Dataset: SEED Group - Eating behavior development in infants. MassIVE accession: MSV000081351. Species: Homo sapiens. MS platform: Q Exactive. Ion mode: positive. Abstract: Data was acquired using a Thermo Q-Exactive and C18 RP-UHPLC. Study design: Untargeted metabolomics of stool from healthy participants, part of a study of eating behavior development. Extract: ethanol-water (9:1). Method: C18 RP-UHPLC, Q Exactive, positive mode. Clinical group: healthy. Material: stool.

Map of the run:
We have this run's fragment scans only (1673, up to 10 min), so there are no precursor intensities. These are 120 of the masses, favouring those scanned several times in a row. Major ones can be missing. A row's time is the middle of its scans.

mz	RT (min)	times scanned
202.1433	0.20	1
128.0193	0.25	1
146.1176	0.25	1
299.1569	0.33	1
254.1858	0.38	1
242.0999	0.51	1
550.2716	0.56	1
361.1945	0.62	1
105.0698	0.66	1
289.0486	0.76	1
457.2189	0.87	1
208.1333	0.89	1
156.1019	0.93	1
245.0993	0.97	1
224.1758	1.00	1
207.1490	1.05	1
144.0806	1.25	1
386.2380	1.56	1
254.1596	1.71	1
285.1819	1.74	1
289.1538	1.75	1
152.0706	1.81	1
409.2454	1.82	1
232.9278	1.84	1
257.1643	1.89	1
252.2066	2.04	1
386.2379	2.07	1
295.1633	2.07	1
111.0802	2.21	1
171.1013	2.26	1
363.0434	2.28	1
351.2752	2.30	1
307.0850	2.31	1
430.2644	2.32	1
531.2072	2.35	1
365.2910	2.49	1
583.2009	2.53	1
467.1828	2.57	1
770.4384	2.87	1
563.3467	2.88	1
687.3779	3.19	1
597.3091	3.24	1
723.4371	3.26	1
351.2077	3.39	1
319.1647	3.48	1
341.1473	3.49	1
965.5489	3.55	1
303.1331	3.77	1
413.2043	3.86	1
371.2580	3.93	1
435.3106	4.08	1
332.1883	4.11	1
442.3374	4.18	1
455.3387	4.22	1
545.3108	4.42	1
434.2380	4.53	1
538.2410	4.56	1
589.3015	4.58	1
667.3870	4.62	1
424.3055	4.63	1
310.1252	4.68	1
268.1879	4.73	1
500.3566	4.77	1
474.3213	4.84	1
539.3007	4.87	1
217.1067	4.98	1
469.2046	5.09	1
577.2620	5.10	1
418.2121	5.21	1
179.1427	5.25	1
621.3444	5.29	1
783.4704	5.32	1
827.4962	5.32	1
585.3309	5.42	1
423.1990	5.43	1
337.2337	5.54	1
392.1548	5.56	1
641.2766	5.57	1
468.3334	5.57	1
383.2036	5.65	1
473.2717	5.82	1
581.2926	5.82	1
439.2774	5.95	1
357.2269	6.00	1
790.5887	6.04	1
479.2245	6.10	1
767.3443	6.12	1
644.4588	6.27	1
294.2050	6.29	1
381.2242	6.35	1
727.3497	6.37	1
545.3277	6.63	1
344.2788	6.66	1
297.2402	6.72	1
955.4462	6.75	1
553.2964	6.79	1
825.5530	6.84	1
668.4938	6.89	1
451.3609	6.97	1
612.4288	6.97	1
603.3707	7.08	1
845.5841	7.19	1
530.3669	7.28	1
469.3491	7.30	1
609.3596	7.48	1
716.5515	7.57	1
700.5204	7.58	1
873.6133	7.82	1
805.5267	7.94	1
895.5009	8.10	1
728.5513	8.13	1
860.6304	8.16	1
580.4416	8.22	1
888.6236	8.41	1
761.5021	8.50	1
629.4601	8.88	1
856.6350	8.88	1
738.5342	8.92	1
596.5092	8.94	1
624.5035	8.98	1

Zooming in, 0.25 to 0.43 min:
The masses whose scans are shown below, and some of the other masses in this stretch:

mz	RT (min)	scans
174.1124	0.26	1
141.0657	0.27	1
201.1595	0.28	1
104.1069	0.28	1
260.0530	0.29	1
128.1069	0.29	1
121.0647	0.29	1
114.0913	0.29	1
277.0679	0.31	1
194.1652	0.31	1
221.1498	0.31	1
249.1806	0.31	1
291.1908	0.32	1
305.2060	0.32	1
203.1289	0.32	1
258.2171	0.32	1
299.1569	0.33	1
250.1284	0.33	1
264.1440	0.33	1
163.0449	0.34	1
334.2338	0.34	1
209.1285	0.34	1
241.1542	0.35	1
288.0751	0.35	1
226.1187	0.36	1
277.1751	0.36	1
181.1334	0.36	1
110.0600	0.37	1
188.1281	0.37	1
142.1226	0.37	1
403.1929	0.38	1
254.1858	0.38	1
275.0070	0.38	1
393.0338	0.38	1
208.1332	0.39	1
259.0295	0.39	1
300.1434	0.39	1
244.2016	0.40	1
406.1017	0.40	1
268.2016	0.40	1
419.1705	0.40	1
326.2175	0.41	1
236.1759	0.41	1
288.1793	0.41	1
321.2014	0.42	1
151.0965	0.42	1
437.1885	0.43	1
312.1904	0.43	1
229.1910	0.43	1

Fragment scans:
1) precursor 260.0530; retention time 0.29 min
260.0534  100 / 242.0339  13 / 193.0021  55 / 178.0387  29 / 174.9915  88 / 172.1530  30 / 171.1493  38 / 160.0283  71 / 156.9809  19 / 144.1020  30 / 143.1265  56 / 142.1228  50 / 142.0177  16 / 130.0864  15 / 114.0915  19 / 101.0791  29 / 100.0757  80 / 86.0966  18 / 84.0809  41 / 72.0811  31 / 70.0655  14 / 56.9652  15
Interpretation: Likely inorganic or metal-containing ion. This scan alone may not settle the call. (p = 0.78)

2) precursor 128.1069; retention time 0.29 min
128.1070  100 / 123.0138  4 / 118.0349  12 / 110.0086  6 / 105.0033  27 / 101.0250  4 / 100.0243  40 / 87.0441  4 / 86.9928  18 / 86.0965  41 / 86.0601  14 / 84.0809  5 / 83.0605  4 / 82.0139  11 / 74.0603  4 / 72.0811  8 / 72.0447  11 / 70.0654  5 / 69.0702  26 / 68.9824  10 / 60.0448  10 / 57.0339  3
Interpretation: Ion formula C7H14NO+; adduct and structure open. May be an in-source fragment.

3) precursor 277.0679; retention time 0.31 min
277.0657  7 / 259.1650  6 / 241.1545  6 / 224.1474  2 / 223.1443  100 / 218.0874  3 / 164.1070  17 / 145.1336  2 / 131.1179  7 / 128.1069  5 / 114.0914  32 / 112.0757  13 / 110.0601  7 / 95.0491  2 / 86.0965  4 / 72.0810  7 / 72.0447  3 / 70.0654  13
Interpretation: By mass alone: 128.1069 C7H14NO+, 114.0914 C6H12NO+, 112.0757 C6H10NO+, 110.0601 C6H8NO+, 72.0810 C4H10N+, 70.0654 C4H8N+.

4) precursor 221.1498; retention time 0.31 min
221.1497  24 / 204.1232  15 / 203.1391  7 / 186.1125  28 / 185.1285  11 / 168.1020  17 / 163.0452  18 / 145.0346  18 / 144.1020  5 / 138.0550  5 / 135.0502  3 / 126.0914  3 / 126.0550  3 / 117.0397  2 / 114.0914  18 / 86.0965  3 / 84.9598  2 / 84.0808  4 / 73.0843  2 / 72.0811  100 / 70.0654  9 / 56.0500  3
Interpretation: Ion C9H21N2O4+, likely [M+H]+ of C9H20N2O4; structure open. (p = 0.89).
Possible structures for C9H20N2O4 [M+H]+ (probability):
- NCCCCNCC(=O)C(O)C(O)CO (in silico) 0.13
- NCCCCNCC1(O)OCC(O)C1O (in silico) 0.03
- not listed 0.84
Peak formulas, by exact mass:
- 70.0654 = C4H8N+
- 72.0811 = C4H10N+
- 114.0914 = C6H12NO+
- 144.1020 = C7H14NO2+ (loss of C2H7NO2)
- 168.1020 = C9H14NO2+ (loss of 2 H2O + NH3)
- 185.1285 = C9H17N2O2+ (loss of 2 H2O)
- 186.1125 = C9H16NO3+ (loss of H2O + NH3)
- 203.1391 = C9H19N2O3+ (loss of H2O)
- 204.1232 = C9H18NO4+ (loss of NH3)
- 221.1497 = C9H21N2O4+ precursor

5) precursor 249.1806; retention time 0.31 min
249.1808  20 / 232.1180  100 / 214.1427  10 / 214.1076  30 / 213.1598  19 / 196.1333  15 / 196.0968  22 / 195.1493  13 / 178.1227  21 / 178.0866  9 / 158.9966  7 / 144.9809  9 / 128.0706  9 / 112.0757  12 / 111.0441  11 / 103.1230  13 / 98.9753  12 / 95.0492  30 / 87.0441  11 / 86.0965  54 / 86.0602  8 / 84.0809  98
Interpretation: Ion C11H25N2O4+, likely [M+H]+ of C11H24N2O4; structure open. (p = 0.93).
Peak formulas, by exact mass:
- 84.0809 = C5H10N+
- 86.0602 = C4H8NO+
- 86.0965 = C5H12N+
- 87.0441 = C4H7O2+
- 95.0492 = C6H7O+
- 103.1230 = C5H15N2+
- 111.0441 = C6H7O2+
- 112.0757 = C6H10NO+
- 128.0706 = C6H10NO2+
- 178.1227 = C11H16NO+
- 195.1493 = C11H19N2O+ (loss of 3 H2O)
- 196.1333 = C11H18NO2+ (loss of 2 H2O + NH3)
- 213.1598 = C11H21N2O2+ (loss of 2 H2O)
- 214.1427 = C11H20NO3+ (loss of H2O + NH3)
- 249.1808 = C11H25N2O4+ precursor

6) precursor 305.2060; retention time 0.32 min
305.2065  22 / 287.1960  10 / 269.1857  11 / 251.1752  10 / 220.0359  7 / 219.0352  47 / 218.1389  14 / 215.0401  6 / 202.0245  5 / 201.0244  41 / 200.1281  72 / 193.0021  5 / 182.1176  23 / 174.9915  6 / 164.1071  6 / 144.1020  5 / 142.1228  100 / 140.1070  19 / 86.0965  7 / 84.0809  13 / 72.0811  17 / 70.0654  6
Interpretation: Neutral losses: 2 H2O to 269.1857. By mass alone: 142.1228 C8H16NO+, 140.1070 C8H14NO+, 86.0965 C5H12N+, 84.0809 C5H10N+, 72.0811 C4H10N+, 70.0654 C4H8N+.

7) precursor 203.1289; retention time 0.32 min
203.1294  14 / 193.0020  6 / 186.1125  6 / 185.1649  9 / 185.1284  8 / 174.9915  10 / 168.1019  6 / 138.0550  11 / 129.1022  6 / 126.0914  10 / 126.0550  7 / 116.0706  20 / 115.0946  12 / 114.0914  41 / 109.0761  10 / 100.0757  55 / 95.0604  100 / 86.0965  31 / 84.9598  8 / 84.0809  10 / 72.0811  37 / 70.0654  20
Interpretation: By mass alone: 126.0914 C7H12NO+, 109.0761 C6H9N2+, 95.0604 C5H7N2+, 72.0811 C4H10N+, 70.0654 C4H8N+. Possible markers: 70.0654 (proline immonium).

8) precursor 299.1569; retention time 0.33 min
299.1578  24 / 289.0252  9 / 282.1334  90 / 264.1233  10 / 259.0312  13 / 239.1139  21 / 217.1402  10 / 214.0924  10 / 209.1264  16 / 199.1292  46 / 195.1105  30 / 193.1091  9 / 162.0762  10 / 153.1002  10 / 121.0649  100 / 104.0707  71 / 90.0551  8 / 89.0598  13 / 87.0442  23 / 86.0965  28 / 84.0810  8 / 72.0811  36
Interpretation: Neutral losses: C6H10O4 to 153.1002. By mass alone: 104.0707 C4H10NO2+, 90.0551 C3H8NO2+, 89.0598 C4H9O2+, 87.0442 C4H7O2+, 86.0965 C5H12N+, 84.0810 C5H10N+, 72.0811 C4H10N+. Possible markers: 86.0965 (leucine or isoleucine immonium).

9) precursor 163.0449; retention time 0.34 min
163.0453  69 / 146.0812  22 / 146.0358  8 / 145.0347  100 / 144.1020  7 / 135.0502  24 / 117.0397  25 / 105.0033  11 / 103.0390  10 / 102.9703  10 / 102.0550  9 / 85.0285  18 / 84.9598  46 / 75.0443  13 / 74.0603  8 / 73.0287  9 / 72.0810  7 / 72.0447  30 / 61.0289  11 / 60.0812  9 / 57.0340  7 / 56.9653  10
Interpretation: Neutral losses: H2O to 145.0347, CO to 135.0502, CH2O2 to 117.0397.

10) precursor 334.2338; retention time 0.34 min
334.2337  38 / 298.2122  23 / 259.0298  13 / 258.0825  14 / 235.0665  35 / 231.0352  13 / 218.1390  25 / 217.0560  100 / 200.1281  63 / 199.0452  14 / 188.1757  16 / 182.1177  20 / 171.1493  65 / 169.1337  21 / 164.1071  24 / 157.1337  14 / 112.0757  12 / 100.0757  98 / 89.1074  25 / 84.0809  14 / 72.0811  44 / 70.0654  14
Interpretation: Neutral losses: 2 H2O to 298.2122, C6H10O4 to 188.1757. By mass alone: 171.1493 C9H19N2O+, 169.1337 C9H17N2O+, 157.1337 C8H17N2O+, 112.0757 C6H10NO+, 100.0757 C5H10NO+, 89.1074 C4H13N2+, 84.0809 C5H10N+, 72.0811 C4H10N+, 70.0654 C4H8N+.

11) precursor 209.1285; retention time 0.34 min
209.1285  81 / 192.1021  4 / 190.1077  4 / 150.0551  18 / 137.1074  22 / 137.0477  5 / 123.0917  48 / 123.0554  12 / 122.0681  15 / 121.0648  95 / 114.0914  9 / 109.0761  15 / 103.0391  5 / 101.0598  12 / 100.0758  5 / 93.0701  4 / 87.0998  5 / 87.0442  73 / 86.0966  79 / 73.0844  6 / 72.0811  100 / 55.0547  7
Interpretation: Ion formula probably C11H17N2O2+. (p = 0.83).
Peak formulas, by exact mass:
- 55.0547 = C4H7+
- 72.0811 = C4H10N+
- 86.0966 = C5H12N+
- 87.0442 = C4H7O2+
- 93.0701 = C7H9+
- 100.0758 = C5H10NO+
- 101.0598 = C5H9O2+
- 109.0761 = C6H9N2+
- 114.0914 = C6H12NO+ (loss of C5H5NO)
- 121.0648 = C8H9O+ (loss of C3H8N2O)
- 123.0554 = C6H7N2O+ (loss of C5H10O)
- 123.0917 = C7H11N2+ (loss of C4H6O2)
- 137.1074 = C8H13N2+ (loss of C3H4O2)
- 150.0551 = C8H8NO2+ (loss of C3H9N)
- 192.1021 = C11H14NO2+ (loss of NH3)
- 209.1285 = C11H17N2O2+ precursor

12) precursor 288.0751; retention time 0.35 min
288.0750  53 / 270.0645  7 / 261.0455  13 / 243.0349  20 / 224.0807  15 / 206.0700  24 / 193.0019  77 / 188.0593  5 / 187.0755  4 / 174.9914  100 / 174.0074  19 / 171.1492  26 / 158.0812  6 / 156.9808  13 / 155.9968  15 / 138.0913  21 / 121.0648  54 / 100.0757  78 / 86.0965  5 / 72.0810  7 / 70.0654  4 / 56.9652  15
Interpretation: Ranked ion formulas (unconfirmed): C8H20NO6P2+, score 0.72. Top candidate: [M+H]+ of C8H19NO6P2. If C8H20NO6P2+: peaks explained: 270.0645 C8H18NO5P2+, 206.0700 C4H18NO4P2+, 193.0019 C2H11O6P2+, 188.0593 C4H16NO3P2+, 174.9914 C2H9O5P2+, 174.0074 C2H10NO4P2+, 158.0812 C7H12NO3+, 156.9808 C2H7O4P2+, 155.9968 C2H8NO3P2+, 138.0913 C8H12NO+, 121.0648 C8H9O+, 100.0757 C5H10NO+, 86.0965 C5H12N+, 72.0810 C4H10N+.

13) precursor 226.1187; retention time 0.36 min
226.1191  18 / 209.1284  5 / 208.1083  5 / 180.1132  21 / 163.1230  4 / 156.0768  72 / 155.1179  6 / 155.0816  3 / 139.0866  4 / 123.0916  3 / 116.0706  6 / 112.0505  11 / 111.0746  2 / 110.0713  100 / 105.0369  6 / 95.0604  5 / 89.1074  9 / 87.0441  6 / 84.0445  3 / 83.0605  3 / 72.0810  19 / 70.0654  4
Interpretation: Ion C10H16N3O3+, likely [M+H]+ of C10H15N3O3; structure open. (p = 0.97). Likely class: Carboxylic acids and derivatives.
Peak formulas, by exact mass:
- 70.0654 = C4H8N+
- 72.0810 = C4H10N+
- 87.0441 = C4H7O2+
- 89.1074 = C4H13N2+
- 95.0604 = C5H7N2+
- 110.0713 = C5H8N3+
- 112.0505 = C4H6N3O+
- 116.0706 = C5H10NO2+
- 139.0866 = C7H11N2O+ (loss of C3H5NO2)
- 155.1179 = C8H15N2O+ (loss of C2HNO2)
- 156.0768 = C6H10N3O2+ (loss of C4H6O)
- 180.1132 = C9H14N3O+ (loss of CH2O2)
- 208.1083 = C10H14N3O2+ (loss of H2O)
- 226.1191 = C10H16N3O3+ precursor

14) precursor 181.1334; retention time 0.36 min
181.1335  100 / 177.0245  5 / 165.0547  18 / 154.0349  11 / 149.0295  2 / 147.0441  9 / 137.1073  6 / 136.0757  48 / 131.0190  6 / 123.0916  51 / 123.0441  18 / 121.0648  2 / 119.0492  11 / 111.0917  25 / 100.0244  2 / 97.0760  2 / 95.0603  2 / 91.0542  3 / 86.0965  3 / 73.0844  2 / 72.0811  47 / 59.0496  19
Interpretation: Ion C10H17N2O+, likely [M+H]+ of C10H16N2O; structure open. This scan alone may not settle the call. (p = 0.76).
Peak formulas, by exact mass:
- 59.0496 = C3H7O+
- 72.0811 = C4H10N+
- 86.0965 = C5H12N+ (loss of C5H5NO)
- 91.0542 = C7H7+ (loss of C3H10N2O)
- 111.0917 = C6H11N2+ (loss of C4H6O)
- 123.0916 = C7H11N2+ (loss of C3H6O)
- 136.0757 = C8H10NO+ (loss of C2H7N)
- 137.1073 = C8H13N2+ (loss of C2H4O)
- 181.1335 = C10H17N2O+ precursor

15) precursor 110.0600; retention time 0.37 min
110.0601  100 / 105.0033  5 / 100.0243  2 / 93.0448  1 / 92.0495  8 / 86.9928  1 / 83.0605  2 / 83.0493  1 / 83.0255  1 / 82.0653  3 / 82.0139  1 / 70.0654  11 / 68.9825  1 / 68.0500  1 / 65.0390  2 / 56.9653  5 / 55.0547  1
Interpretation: Ion C6H8NO+, likely [M+H]+ of C6H7NO; structure open. (p = 0.97).
Peak formulas, by exact mass:
- 55.0547 = C4H7+ (loss of C2HNO)
- 65.0390 = C5H5+ (loss of CH3NO)
- 68.0500 = C4H6N+ (loss of C2H2O)
- 82.0653 = C5H8N+ (loss of CO)
- 83.0493 = C5H7O+ (loss of HCN)
- 92.0495 = C6H6N+ (loss of H2O)
- 110.0601 = C6H8NO+ precursor

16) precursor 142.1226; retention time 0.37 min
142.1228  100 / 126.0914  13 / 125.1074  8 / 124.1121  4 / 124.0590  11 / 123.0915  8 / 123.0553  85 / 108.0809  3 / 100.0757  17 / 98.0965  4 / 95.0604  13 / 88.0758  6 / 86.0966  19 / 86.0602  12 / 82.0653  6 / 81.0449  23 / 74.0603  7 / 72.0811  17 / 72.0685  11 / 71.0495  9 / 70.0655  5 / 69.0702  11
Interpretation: Ion formula probably C8H16NO+.

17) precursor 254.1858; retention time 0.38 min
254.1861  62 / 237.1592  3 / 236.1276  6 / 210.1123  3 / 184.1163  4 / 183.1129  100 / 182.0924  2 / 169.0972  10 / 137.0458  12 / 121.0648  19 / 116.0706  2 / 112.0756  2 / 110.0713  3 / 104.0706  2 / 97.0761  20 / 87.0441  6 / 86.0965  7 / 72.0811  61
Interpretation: Ion formula probably C13H24N3O2+. (p = 0.81).
Peak formulas, by exact mass:
- 72.0811 = C4H10N+
- 86.0965 = C5H12N+
- 87.0441 = C4H7O2+
- 97.0761 = C5H9N2+
- 121.0648 = C8H9O+
- 169.0972 = C8H13N2O2+ (loss of C5H11N)
- 183.1129 = C9H15N2O2+ (loss of C4H9N)
- 254.1861 = C13H24N3O2+ precursor

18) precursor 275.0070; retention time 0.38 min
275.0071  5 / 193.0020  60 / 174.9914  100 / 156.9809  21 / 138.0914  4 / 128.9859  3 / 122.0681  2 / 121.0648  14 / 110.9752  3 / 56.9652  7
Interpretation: Likely metal adduct ion. (p = 0.89)

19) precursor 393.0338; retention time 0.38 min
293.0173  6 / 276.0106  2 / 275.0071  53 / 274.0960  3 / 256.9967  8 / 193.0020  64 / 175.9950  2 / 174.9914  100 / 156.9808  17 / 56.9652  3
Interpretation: Ranked ion formulas (unconfirmed): C10H19O12P2+, score 0.55; C11H13N4O10S+, score 0.44. Top candidate: [M+H]+ of C10H18O12P2. If C10H19O12P2+: peaks explained: 293.0173 C6H15O9P2+, 275.0071 C6H13O8P2+, 256.9967 C6H11O7P2+, 193.0020 C2H11O6P2+, 174.9914 C2H9O5P2+, 156.9808 C2H7O4P2+.

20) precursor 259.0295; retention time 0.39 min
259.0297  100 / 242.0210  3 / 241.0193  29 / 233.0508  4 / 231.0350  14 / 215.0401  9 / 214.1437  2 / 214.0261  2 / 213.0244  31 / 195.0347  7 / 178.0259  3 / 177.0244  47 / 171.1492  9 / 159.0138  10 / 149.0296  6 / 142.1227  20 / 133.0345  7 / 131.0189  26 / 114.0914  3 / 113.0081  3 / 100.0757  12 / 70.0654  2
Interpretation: Neutral losses: H2O to 241.0193, CO to 231.0350, CO2 to 215.0401, CH2O2 to 213.0244. Ranked ion formulas (unconfirmed): C10H12ClN2O2S+, score 0.86; C9H12N2O3PS+, score 0.10. Top candidate: [M+H]+ of C10H11ClN2O2S. If C10H12ClN2O2S+: assigned ions: 241.0193 C10H10ClN2OS+, 231.0350 C9H12ClN2OS+, 215.0401 C9H12ClN2S+, 213.0244 C9H10ClN2S+, 177.0244 C6H10ClN2S+, 100.0757 C5H10NO+, 70.0654 C4H8N+.

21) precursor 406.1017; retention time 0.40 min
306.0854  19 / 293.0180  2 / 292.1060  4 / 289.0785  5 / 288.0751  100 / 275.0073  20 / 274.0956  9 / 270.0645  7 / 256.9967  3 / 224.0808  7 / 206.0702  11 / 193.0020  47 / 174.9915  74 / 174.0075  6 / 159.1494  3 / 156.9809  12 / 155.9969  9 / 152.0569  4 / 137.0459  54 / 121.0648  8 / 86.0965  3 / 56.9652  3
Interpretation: By mass alone: 121.0648 C8H9O+.

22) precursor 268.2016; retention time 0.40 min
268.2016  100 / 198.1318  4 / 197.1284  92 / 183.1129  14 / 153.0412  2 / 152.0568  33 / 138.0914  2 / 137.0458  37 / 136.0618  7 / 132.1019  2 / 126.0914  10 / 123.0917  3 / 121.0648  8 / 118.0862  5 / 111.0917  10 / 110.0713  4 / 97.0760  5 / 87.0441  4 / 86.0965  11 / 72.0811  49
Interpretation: Ion formula probably C14H26N3O2+. (p = 0.59).
Possible structures for C14H25N3O2 [M+H]+ (probability):
- CC(=O)N1CC2CC(O)CN2C2(C1)CN(C(C)C)C2 0.05
- CC(=O)N1CC2COCCN2C2(C1)CN(C(C)C)C2 0.05
- not listed 0.90
Peak formulas, by exact mass:
- 72.0811 = C4H10N+
- 86.0965 = C5H12N+
- 87.0441 = C4H7O2+
- 97.0760 = C5H9N2+
- 110.0713 = C5H8N3+
- 111.0917 = C6H11N2+
- 118.0862 = C5H12NO2+
- 121.0648 = C8H9O+
- 126.0914 = C7H12NO+
- 183.1129 = C9H15N2O2+ (loss of C5H11N)
- 197.1284 = C10H17N2O2+ (loss of C4H9N)
- 268.2016 = C14H26N3O2+ precursor

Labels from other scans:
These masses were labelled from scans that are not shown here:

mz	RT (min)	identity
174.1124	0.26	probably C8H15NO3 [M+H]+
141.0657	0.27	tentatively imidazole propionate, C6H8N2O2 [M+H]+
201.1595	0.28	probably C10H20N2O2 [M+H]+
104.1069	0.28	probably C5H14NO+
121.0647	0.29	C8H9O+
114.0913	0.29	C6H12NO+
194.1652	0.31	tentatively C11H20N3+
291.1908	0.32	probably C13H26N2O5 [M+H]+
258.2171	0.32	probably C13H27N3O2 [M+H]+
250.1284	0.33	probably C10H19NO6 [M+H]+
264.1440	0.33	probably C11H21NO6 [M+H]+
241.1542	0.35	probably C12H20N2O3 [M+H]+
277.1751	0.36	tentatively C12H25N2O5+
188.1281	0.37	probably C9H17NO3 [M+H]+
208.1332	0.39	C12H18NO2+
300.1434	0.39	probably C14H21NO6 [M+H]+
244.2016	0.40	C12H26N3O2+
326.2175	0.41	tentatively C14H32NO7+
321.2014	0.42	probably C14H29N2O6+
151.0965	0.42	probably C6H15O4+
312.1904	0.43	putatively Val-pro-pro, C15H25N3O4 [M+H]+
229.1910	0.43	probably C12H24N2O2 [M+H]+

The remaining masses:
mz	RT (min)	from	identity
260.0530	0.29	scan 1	probably an inorganic or metal-containing ion
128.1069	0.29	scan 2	probably C7H14NO+
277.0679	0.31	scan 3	unassigned
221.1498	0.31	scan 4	probably C9H20N2O4 [M+H]+
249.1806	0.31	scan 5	probably C11H24N2O4 [M+H]+
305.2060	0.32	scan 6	unassigned
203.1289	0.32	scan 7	unassigned
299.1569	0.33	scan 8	unassigned
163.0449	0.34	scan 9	unassigned
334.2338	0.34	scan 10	unassigned
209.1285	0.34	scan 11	tentatively C11H17N2O2+
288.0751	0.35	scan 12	unassigned
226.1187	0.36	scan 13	probably C10H15N3O3 [M+H]+
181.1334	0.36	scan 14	probably C10H16N2O [M+H]+
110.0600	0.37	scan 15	probably C6H7NO [M+H]+
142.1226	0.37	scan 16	tentatively C8H16NO+
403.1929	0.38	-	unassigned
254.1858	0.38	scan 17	tentatively C13H24N3O2+
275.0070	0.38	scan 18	probably a metal adduct ion
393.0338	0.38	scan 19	unassigned
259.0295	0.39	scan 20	unassigned
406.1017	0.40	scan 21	unassigned
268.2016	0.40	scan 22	tentatively C14H26N3O2+
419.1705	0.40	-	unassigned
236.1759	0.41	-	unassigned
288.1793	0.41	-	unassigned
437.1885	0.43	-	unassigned